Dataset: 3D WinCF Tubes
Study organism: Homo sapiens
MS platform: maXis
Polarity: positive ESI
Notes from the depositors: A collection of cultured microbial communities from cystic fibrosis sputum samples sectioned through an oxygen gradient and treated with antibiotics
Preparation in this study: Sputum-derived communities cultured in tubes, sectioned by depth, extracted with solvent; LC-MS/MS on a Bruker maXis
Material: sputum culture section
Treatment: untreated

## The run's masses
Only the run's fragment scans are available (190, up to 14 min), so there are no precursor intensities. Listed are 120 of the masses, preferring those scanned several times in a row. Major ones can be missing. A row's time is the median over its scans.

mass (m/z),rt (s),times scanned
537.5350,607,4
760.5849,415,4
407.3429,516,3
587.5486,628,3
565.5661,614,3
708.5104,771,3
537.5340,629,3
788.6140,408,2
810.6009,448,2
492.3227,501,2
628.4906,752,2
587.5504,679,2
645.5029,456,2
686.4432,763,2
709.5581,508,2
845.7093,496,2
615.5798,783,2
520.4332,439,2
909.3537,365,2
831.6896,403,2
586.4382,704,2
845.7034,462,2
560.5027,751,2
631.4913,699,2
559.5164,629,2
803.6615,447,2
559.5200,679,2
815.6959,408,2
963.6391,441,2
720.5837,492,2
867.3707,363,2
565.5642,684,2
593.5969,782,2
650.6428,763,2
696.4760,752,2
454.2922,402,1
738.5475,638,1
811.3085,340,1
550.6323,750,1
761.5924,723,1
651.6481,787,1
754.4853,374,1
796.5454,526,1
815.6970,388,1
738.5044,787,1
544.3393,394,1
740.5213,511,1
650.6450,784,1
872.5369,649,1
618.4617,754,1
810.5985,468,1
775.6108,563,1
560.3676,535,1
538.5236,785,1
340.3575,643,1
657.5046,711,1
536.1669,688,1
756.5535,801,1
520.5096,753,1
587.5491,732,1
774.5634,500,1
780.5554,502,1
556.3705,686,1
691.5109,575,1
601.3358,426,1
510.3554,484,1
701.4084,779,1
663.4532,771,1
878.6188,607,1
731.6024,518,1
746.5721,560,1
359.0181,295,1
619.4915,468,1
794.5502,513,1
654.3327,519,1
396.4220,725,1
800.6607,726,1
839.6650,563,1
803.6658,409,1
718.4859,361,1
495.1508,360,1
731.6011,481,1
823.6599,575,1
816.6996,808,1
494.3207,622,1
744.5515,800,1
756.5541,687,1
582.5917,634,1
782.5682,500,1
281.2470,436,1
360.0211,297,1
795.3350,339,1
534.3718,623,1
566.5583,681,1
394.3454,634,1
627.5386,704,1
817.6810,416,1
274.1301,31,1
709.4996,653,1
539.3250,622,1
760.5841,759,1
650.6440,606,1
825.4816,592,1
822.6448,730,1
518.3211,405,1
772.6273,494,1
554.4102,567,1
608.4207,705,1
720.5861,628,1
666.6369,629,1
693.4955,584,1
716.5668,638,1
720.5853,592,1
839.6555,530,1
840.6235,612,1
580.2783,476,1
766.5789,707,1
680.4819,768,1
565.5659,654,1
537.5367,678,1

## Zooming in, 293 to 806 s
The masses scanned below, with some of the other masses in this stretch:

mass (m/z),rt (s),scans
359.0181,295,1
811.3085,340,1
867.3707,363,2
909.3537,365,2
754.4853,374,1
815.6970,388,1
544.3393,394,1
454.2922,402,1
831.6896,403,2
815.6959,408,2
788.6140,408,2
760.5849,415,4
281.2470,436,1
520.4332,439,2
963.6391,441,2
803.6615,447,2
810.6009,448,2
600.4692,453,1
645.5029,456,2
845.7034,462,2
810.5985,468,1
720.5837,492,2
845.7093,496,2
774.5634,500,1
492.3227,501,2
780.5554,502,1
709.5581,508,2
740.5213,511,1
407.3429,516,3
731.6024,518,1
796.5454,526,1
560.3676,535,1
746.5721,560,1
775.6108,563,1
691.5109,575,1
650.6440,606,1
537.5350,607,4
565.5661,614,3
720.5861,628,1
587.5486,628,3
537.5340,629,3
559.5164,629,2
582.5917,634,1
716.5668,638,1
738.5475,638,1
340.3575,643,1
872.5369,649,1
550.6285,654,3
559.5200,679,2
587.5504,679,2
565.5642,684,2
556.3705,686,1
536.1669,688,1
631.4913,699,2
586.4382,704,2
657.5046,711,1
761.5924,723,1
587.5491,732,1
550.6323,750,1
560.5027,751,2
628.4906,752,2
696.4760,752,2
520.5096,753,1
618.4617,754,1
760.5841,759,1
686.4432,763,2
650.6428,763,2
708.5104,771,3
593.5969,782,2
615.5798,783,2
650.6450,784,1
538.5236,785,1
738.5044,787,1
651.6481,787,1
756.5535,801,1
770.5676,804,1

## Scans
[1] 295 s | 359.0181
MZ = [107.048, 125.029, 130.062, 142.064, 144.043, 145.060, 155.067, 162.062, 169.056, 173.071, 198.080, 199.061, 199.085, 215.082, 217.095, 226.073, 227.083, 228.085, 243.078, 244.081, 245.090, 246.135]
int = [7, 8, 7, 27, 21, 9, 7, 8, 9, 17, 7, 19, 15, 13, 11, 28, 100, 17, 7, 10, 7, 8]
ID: Ion formula probably C13H15N2O4S3+. (p = 0.58).
Fragment ions: m/z 227.083 C10H15N2O2S+; m/z 199.061 C10H15S2+; m/z 173.071 C10H9N2O+; m/z 145.060 C5H9N2O3+; m/z 144.043 C9H6NO+; m/z 142.064 C10H8N+; m/z 107.048 C7H7O+
Ranked candidates for C13H14N2O4S3 [M+H]+: CN1C(=O)C23CC4=CC=CC(O)C4N2C(=O)C1(CO)SSS3, p=38%; something else, p=62%

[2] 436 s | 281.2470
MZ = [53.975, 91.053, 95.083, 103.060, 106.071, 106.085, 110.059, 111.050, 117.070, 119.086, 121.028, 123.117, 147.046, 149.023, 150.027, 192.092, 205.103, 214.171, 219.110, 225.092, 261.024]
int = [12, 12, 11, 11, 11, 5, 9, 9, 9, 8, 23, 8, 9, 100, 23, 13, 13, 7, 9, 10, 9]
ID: Low-mass fragments fit 123.117 C9H15+.

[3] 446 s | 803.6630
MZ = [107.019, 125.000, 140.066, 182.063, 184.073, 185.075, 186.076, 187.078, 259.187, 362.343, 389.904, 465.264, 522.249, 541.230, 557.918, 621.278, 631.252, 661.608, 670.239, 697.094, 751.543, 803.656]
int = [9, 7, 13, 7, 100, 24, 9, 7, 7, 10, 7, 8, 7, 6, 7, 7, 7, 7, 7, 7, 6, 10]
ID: Ion formula probably C45H92N2O7P+. (p = 0.81).
Fragment ions: m/z 803.656 C45H92N2O7P+ (precursor); m/z 362.343 C24H44NO+; m/z 259.187 C14H27O4+; m/z 125.000 C2H6O4P+

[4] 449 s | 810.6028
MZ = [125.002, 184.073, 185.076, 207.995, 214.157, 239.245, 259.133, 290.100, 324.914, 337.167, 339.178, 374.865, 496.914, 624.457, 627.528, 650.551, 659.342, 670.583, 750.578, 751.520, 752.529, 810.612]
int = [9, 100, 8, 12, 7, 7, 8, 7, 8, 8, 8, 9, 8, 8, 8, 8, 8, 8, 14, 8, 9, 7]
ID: Likely the lipid PC 38:4 (C46H84NO8P, [M+H]+). (p = 0.82).
Fragment ions: m/z 751.520 C43H76O8P+; m/z 750.578 C44H81NO6P+; m/z 670.583 C40H81NO4P+; m/z 624.457 C32H67NO8P+; m/z 259.133 C16H19O3+; m/z 214.157 C15H20N+

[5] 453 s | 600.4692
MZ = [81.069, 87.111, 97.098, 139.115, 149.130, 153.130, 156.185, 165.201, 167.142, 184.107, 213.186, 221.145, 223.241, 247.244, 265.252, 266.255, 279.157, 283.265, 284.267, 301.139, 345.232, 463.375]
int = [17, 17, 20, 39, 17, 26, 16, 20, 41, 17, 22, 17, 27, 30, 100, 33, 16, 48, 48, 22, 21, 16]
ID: Ion formula C30H66NO10+; adduct and structure open. This scan alone may not settle the call.

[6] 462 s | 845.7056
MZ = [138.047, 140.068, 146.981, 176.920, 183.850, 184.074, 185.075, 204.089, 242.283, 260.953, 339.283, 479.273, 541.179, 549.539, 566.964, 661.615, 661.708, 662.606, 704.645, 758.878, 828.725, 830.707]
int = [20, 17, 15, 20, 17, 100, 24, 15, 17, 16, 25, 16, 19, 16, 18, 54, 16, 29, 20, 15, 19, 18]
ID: Ion formula probably C48H98N2O7P+. This scan alone may not settle the call.

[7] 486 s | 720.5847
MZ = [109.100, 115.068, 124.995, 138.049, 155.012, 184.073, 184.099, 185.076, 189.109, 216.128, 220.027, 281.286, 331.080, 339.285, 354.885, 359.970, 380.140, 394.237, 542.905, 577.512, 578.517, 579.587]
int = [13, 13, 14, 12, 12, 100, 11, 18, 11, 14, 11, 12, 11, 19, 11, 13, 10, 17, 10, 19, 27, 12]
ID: A weak lead: PC O-32:0, C40H82NO7P, [M+H]+. This scan alone may not settle the call. (p = 0.65).
Fragment ions: m/z 109.100 C8H13+

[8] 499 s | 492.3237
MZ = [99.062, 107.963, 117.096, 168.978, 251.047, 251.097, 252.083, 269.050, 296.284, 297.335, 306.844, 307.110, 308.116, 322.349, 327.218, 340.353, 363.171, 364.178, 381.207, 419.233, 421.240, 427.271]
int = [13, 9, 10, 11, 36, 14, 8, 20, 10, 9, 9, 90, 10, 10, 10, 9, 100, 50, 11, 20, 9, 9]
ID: Ion formula probably C28H47NO4P+. This ion alone may not settle the call. (p = 0.69).
Fragment ions: m/z 419.233 C24H36O4P+; m/z 363.171 C20H28O4P+; m/z 307.110 C16H20O4P+

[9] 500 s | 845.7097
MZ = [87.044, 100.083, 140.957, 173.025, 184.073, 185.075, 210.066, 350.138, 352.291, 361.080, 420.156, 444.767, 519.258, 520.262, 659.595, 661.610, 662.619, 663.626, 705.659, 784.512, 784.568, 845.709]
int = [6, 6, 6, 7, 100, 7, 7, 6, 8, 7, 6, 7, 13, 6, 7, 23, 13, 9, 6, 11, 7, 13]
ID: A weak lead: PC O-40:2, C48H94NO7P, [M+NH4]+. (p = 0.60).
Fragment ions: m/z 845.709 C48H98N2O7P+ (precursor); m/z 140.957 CH2O6P+; m/z 87.044 C4H7O2+

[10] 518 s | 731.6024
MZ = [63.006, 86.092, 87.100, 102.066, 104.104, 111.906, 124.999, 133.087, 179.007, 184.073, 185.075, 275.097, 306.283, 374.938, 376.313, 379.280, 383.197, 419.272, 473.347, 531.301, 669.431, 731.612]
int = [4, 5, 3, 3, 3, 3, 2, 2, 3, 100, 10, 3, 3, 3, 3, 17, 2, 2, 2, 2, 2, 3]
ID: sphingomyelin; SM 36:1;O2; C41H83N2O6P; [M+H]+.

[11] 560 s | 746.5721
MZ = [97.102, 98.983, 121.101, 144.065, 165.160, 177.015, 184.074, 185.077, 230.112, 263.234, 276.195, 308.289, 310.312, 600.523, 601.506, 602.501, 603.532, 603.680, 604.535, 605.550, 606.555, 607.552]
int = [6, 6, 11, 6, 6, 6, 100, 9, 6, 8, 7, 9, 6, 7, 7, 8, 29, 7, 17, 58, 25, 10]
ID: Ion formula C41H81NO8P+; adduct and structure open. (p = 0.98). Class: Glycerophospholipids.
Fragment ions: m/z 605.550 C39H73O4+; m/z 603.532 C39H71O4+; m/z 276.195 C17H26NO2+; m/z 263.234 C18H31O+; m/z 177.015 C2H10O7P+; m/z 144.065 C6H10NO3+; m/z 121.101 C9H13+; m/z 98.983 H4O4P+; m/z 97.102 C7H13+

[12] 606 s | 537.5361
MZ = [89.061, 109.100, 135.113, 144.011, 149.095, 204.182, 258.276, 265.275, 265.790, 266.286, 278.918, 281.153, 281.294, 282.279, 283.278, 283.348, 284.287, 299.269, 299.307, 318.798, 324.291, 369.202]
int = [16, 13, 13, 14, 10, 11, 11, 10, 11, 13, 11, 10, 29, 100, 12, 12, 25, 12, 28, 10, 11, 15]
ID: C34H69N2O2+; most likely C34H68N2O2 as [M+H]+. No structure assigned. This scan alone may not settle the call. (p = 0.70).
Fragment ions: m/z 324.291 C20H38NO2+; m/z 299.307 C18H39N2O+; m/z 299.269 C17H35N2O2+; m/z 282.279 C18H36NO+; m/z 281.294 C18H37N2+; m/z 258.276 C16H36NO+; m/z 149.095 C10H13O+; m/z 135.113 C5H15N2O2+; m/z 109.100 C8H13+
Ranked candidates for C34H68N2O2 [M+H]+: N-[2-(hexadecanoylamino)ethyl]hexadecanamide, CCCCCCCCCCCCCCCC(=O)NCCNC(=O)CCCCCCCCCCCCCCC, p=24%; 2-hexyl-N-[2-(2-hexyldecanoylamino)ethyl]decanamide, CCCCCCCCC(CCCCCC)C(=O)NCCNC(=O)C(CCCCCC)CCCCCCCC, p=3%; something else, p=73%

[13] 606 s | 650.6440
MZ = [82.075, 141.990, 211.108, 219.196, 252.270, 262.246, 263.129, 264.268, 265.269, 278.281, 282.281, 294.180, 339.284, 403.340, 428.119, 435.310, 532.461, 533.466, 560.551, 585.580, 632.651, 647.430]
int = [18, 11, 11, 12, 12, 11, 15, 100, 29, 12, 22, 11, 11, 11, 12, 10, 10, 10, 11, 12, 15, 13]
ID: Lipid: Cer 18:1;O2/24:0 (C42H83NO3, [M+H]+). Double-bond positions are not determined.
Fragment ions: m/z 278.281 C19H36N+; m/z 264.268 C18H34N+; m/z 252.270 C17H34N+; m/z 219.196 C12H27O3+

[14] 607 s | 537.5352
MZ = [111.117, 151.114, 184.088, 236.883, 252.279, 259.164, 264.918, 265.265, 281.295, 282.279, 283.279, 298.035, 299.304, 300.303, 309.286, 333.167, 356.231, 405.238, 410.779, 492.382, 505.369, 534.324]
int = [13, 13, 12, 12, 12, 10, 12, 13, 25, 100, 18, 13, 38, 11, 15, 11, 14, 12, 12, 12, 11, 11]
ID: Ion formula probably C34H69N2O2+. (p = 0.60).
Fragment ions: m/z 299.304 C18H39N2O+; m/z 282.279 C18H36NO+; m/z 281.295 C18H37N2+; m/z 265.265 C17H33N2+; m/z 111.117 C8H15+
Ranked candidates for C34H68N2O2 [M+H]+: N-[2-(hexadecanoylamino)ethyl]hexadecanamide, CCCCCCCCCCCCCCCC(=O)NCCNC(=O)CCCCCCCCCCCCCCC, p=29%; something else, p=71%

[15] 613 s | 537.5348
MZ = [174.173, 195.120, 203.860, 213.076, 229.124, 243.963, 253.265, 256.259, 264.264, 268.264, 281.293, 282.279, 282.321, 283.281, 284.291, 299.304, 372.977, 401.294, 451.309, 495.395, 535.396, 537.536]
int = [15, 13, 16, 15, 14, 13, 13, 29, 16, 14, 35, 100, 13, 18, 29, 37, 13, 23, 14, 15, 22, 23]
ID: Ion formula C34H69N2O2+; adduct and structure open. This scan alone may not settle the call. Much of the strong signal is not assigned to this ion.

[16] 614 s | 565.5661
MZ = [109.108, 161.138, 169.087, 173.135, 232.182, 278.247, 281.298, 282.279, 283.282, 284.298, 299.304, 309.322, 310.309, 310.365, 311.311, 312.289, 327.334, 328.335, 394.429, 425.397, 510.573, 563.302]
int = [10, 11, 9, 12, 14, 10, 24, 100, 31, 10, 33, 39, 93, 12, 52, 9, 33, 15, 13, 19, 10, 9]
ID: Ion formula probably C36H73N2O2+. (p = 0.60).
Fragment ions: m/z 327.334 C20H43N2O+; m/z 312.289 C19H38NO2+; m/z 310.309 C20H40NO+; m/z 299.304 C18H39N2O+; m/z 282.279 C18H36NO+; m/z 278.247 C18H32NO+
Ranked candidates for C36H72N2O2 [M+H]+: N-[2-(hexadecanoylamino)ethyl]octadecanamide, CCCCCCCCCCCCCCCCCC(=O)NCCNC(=O)CCCCCCCCCCCCCCC, p=29%; N-[4-(hexadecanoylamino)butyl]hexadecanamide, CCCCCCCCCCCCCCCC(=O)NCCCCNC(=O)CCCCCCCCCCCCCCC, p=7%; something else, p=64%

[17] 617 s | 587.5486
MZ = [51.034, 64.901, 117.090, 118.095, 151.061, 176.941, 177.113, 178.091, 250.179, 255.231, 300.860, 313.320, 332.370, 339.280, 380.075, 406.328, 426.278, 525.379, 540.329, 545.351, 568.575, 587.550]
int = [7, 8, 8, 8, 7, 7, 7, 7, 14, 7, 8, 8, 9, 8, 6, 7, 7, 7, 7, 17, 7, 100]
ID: Ion formula probably C36H72N2NaO2+. This ion alone may not settle the call.

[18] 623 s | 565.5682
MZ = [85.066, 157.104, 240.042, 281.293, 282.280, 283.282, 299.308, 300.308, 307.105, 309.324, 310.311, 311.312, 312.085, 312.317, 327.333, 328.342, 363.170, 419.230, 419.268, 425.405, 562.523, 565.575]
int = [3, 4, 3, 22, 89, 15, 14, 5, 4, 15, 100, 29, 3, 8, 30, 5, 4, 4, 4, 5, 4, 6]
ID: [M+H]+ of C36H72N2O2; probably N-[2-(hexadecanoylamino)ethyl]octadecanamide, CCCCCCCCCCCCCCCCCC(=O)NCCNC(=O)CCCCCCCCCCCCCCC or a near isomer. (p = 0.71).
Fragment ions: m/z 425.405 C26H53N2O2+; m/z 327.333 C20H43N2O+; m/z 310.311 C20H40NO+; m/z 309.324 C20H41N2+; m/z 282.280 C18H36NO+; m/z 281.293 C18H37N2+

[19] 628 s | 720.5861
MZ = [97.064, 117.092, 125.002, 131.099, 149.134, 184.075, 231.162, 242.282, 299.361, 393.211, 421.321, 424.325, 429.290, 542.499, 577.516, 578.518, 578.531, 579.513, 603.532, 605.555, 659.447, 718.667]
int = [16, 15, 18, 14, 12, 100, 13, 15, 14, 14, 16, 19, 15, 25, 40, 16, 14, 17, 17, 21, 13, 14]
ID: ether phosphatidylcholine; PC O-32:0; C40H82NO7P; [M+H]+.
Fragment ions: m/z 603.532 C39H71O4+; m/z 579.513 C33H72O5P+; m/z 577.516 C37H69O4+; m/z 242.282 C16H36N+; m/z 97.064 C6H9O+

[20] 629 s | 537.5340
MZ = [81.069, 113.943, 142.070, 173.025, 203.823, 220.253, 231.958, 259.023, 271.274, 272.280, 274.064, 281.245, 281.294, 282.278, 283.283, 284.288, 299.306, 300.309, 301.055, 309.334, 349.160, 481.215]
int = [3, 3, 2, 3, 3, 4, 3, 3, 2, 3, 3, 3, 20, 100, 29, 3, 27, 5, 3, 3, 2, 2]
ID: [M+H]+ of C34H68N2O2; a weak lead is N-[2-(hexadecanoylamino)ethyl]hexadecanamide, CCCCCCCCCCCCCCCC(=O)NCCNC(=O)CCCCCCCCCCCCCCC or something close to it. (p = 0.65).
Fragment ions: m/z 299.306 C18H39N2O+; m/z 282.278 C18H36NO+; m/z 281.294 C18H37N2+

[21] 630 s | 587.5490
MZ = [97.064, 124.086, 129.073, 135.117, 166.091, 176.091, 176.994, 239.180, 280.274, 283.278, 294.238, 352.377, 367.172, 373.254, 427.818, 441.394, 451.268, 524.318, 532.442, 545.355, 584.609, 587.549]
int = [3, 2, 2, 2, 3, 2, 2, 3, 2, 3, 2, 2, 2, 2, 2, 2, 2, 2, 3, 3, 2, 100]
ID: Ion formula C36H72N2NaO2+; adduct and structure open. This ion alone may not settle the call.

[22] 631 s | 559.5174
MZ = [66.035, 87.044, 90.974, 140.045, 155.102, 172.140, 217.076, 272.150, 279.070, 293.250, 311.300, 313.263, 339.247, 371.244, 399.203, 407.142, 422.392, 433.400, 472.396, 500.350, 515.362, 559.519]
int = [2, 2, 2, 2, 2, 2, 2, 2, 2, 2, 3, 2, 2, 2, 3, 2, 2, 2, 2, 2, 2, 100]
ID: Comes out with scan 20, and together they fit one molecule, C34H68N2O2, as [M+H]+ there and [M+Na]+ here. That would make the ion C34H68N2NaO2+.

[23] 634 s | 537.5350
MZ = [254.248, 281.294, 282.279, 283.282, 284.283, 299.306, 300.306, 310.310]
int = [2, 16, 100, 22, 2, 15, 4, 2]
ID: [M+H]+ of C34H68N2O2; a weak lead is N-[2-(hexadecanoylamino)ethyl]hexadecanamide, CCCCCCCCCCCCCCCC(=O)NCCNC(=O)CCCCCCCCCCCCCCC or something close to it. (p = 0.68). Class: Fatty Acyls.
Fragment ions: m/z 299.306 C18H39N2O+; m/z 282.279 C18H36NO+; m/z 281.294 C18H37N2+

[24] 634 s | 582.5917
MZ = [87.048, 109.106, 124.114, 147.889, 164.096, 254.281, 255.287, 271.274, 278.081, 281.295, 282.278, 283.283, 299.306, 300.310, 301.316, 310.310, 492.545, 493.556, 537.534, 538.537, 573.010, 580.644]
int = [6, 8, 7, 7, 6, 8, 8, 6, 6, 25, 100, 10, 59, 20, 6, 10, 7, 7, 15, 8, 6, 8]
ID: Ion formula C36H76N3O2+; adduct and structure open. This ion alone may not settle the call. (p = 0.95).
Fragment ions: m/z 537.534 C34H69N2O2+; m/z 492.545 C34H70N+; m/z 310.310 C20H40NO+; m/z 299.306 C18H39N2O+; m/z 282.278 C18H36NO+; m/z 281.295 C18H37N2+; m/z 271.274 C16H35N2O+; m/z 254.281 C17H36N+

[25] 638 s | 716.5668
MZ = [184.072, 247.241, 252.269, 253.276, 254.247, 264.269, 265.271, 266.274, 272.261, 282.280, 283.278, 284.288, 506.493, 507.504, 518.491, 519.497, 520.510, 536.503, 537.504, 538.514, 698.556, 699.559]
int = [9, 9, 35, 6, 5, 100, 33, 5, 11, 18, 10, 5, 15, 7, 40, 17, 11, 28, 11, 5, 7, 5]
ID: C40H78NO9+; most likely C40H77NO9 as [M+H]+. No structure assigned. (p = 0.98). Class: Sphingolipids.
Fragment ions: m/z 698.556 C40H76NO8+; m/z 538.514 C34H68NO3+; m/z 536.503 C34H66NO3+; m/z 520.510 C34H66NO2+; m/z 518.491 C34H64NO2+; m/z 506.493 C33H64NO2+; m/z 282.280 C18H36NO+; m/z 264.269 C18H34N+; m/z 254.247 C16H32NO+; m/z 252.269 C17H34N+; m/z 247.241 C18H31+

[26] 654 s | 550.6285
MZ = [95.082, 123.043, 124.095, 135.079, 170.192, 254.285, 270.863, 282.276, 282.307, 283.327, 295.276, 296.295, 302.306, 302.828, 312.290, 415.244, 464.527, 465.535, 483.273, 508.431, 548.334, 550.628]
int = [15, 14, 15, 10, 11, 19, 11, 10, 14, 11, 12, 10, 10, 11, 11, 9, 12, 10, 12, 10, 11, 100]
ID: Ion formula probably C38H80N+. Much of the strong signal is not assigned to this ion.

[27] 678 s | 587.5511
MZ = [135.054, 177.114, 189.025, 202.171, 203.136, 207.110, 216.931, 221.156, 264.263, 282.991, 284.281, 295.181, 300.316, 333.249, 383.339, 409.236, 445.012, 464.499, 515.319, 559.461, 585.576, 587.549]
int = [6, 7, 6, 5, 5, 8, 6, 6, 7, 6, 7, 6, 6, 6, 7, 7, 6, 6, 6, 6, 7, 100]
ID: Ion formula probably C36H72N2NaO2+. This ion alone may not settle the call.

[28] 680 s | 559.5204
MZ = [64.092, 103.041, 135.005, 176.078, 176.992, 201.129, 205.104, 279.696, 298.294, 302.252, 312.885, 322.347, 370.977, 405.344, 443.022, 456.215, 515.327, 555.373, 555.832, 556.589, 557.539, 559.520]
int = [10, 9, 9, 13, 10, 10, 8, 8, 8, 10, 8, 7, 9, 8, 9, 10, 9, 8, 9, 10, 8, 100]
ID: Ion formula probably C34H68N2NaO2+. This ion alone may not settle the call.

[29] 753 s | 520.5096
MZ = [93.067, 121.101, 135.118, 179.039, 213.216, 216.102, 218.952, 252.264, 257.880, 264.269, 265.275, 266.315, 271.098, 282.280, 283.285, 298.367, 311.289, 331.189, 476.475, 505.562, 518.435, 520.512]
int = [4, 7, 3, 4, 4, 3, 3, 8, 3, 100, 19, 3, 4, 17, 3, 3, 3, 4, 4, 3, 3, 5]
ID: Fragments are those of a ceramide. Mass fits Cer 18:1;O2/16:0, C34H67NO3, as [M+H-H2O]+.
Fragment ions: m/z 520.512 C34H66NO2+ (precursor); m/z 282.280 C18H36NO+; m/z 264.269 C18H34N+; m/z 121.101 C9H13+

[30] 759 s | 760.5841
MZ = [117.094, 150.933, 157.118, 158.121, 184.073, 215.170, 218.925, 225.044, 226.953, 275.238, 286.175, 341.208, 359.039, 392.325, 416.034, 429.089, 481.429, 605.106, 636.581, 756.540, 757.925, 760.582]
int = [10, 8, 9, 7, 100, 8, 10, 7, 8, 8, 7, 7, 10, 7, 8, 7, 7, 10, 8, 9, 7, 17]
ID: PC 34:1, C42H82NO8P, [M+H]+; phosphatidylcholine by its class-specific fragments.
Fragment ions: m/z 760.582 C42H83NO8P+ (precursor); m/z 392.325 C21H47NO3P+; m/z 286.175 C11H29NO5P+; m/z 275.238 C19H31O+

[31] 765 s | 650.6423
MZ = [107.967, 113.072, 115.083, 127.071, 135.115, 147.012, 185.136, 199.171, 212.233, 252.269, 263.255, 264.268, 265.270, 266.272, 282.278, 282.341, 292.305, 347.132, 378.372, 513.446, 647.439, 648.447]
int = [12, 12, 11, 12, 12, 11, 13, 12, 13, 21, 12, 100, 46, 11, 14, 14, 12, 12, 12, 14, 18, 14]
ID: [M+H]+ of Cer 18:1;O2/24:0, C42H83NO3 (rule-based lipid annotation). Double-bond positions are not determined.
Fragment ions: m/z 378.372 C25H48NO+; m/z 282.278 C18H36NO+; m/z 264.268 C18H34N+; m/z 252.269 C17H34N+; m/z 135.115 C10H15+

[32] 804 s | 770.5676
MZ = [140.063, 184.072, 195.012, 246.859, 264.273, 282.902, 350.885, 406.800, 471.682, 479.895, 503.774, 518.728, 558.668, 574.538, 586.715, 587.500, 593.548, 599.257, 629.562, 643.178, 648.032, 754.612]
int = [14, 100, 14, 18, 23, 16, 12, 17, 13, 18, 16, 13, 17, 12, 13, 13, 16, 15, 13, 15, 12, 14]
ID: Ion formula probably C43H81NO8P+. Much of the strong signal is not assigned to this ion.

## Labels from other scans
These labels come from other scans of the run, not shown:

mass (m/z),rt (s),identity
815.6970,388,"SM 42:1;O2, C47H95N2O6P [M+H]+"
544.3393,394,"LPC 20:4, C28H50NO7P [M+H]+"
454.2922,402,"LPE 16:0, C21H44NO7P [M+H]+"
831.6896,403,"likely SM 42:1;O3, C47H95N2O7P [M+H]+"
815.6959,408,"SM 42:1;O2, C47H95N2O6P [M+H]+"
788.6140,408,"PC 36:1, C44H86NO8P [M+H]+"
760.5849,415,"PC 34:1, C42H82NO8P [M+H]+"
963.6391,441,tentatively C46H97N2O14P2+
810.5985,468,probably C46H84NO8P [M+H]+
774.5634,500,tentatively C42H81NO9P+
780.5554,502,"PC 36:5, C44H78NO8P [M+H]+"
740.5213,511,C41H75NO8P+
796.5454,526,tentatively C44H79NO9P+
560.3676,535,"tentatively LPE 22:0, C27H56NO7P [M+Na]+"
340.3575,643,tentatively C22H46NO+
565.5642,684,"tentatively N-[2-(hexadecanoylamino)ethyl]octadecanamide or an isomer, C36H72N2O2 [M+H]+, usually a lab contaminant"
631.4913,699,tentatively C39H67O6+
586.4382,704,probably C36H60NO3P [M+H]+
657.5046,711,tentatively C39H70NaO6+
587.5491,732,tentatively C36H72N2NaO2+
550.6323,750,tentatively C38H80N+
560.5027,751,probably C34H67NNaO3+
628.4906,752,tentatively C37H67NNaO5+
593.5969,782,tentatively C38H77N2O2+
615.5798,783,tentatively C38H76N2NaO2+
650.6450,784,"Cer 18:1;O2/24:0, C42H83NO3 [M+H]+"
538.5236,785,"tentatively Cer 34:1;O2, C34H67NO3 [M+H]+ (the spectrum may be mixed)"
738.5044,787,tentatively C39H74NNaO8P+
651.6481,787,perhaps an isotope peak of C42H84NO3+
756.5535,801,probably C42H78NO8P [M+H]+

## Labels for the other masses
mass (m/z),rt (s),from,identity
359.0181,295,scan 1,tentatively C13H15N2O4S3+
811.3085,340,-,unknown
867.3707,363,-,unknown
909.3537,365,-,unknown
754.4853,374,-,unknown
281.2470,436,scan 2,unknown
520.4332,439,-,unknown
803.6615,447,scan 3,tentatively C45H92N2O7P+
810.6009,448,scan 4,"likely PC 38:4, C46H84NO8P [M+H]+"
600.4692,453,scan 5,probably C30H66NO10+
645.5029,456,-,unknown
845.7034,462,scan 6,tentatively C48H98N2O7P+
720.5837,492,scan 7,"tentatively PC O-32:0, C40H82NO7P [M+H]+"
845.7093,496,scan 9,"tentatively PC O-40:2, C48H94NO7P [M+NH4]+"
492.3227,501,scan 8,tentatively C28H47NO4P+
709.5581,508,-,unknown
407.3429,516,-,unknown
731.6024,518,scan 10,"SM 36:1;O2, C41H83N2O6P [M+H]+"
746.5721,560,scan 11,C41H81NO8P+
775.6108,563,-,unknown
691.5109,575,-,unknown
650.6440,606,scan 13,"Cer 18:1;O2/24:0, C42H83NO3 [M+H]+"
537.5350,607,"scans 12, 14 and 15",probably C34H68N2O2 [M+H]+
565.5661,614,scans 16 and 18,"likely N-[2-(hexadecanoylamino)ethyl]octadecanamide or an isomer, C36H72N2O2 [M+H]+, usually a lab contaminant"
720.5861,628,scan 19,"PC O-32:0, C40H82NO7P [M+H]+"
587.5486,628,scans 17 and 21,tentatively C36H72N2NaO2+
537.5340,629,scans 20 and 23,"tentatively N-[2-(hexadecanoylamino)ethyl]hexadecanamide or an isomer, C34H68N2O2 [M+H]+, usually a lab contaminant"
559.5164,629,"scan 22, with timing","probably [M+Na]+ of the molecule that gives 537.5340 (tentatively N-[2-(hexadecanoylamino)ethyl]hexadecanamide or an isomer), usually a lab contaminant"
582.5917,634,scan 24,probably C36H76N3O2+
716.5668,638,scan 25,probably C40H77NO9 [M+H]+
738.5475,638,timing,probably [M+Na]+ of the molecule that gives 716.5668 (C40H77NO9)
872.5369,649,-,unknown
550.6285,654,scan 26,tentatively C38H80N+ (the spectrum may be mixed)
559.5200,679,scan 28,tentatively C34H68N2NaO2+
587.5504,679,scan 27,tentatively C36H72N2NaO2+
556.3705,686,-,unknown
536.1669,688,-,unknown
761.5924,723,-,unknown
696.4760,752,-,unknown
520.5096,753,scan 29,"Cer 18:1;O2/16:0, C34H67NO3 [M+H-H2O]+"
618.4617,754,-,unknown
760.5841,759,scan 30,"PC 34:1, C42H82NO8P [M+H]+"
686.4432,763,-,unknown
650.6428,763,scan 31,"Cer 18:1;O2/24:0, C42H83NO3 [M+H]+"
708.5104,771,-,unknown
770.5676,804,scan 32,tentatively C43H81NO8P+ (the spectrum may be mixed)

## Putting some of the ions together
- At 629 s, 2 masses probably come from one molecule, tentatively N-[2-(hexadecanoylamino)ethyl]hexadecanamide or an isomer (C34H68N2O2), usually a lab contaminant: 537.5340 [M+H]+ and 559.5164 [M+Na]+.
- At 638 s, 2 masses probably come from one molecule, C40H77NO9: 716.5668 [M+H]+ and 738.5475 [M+Na]+.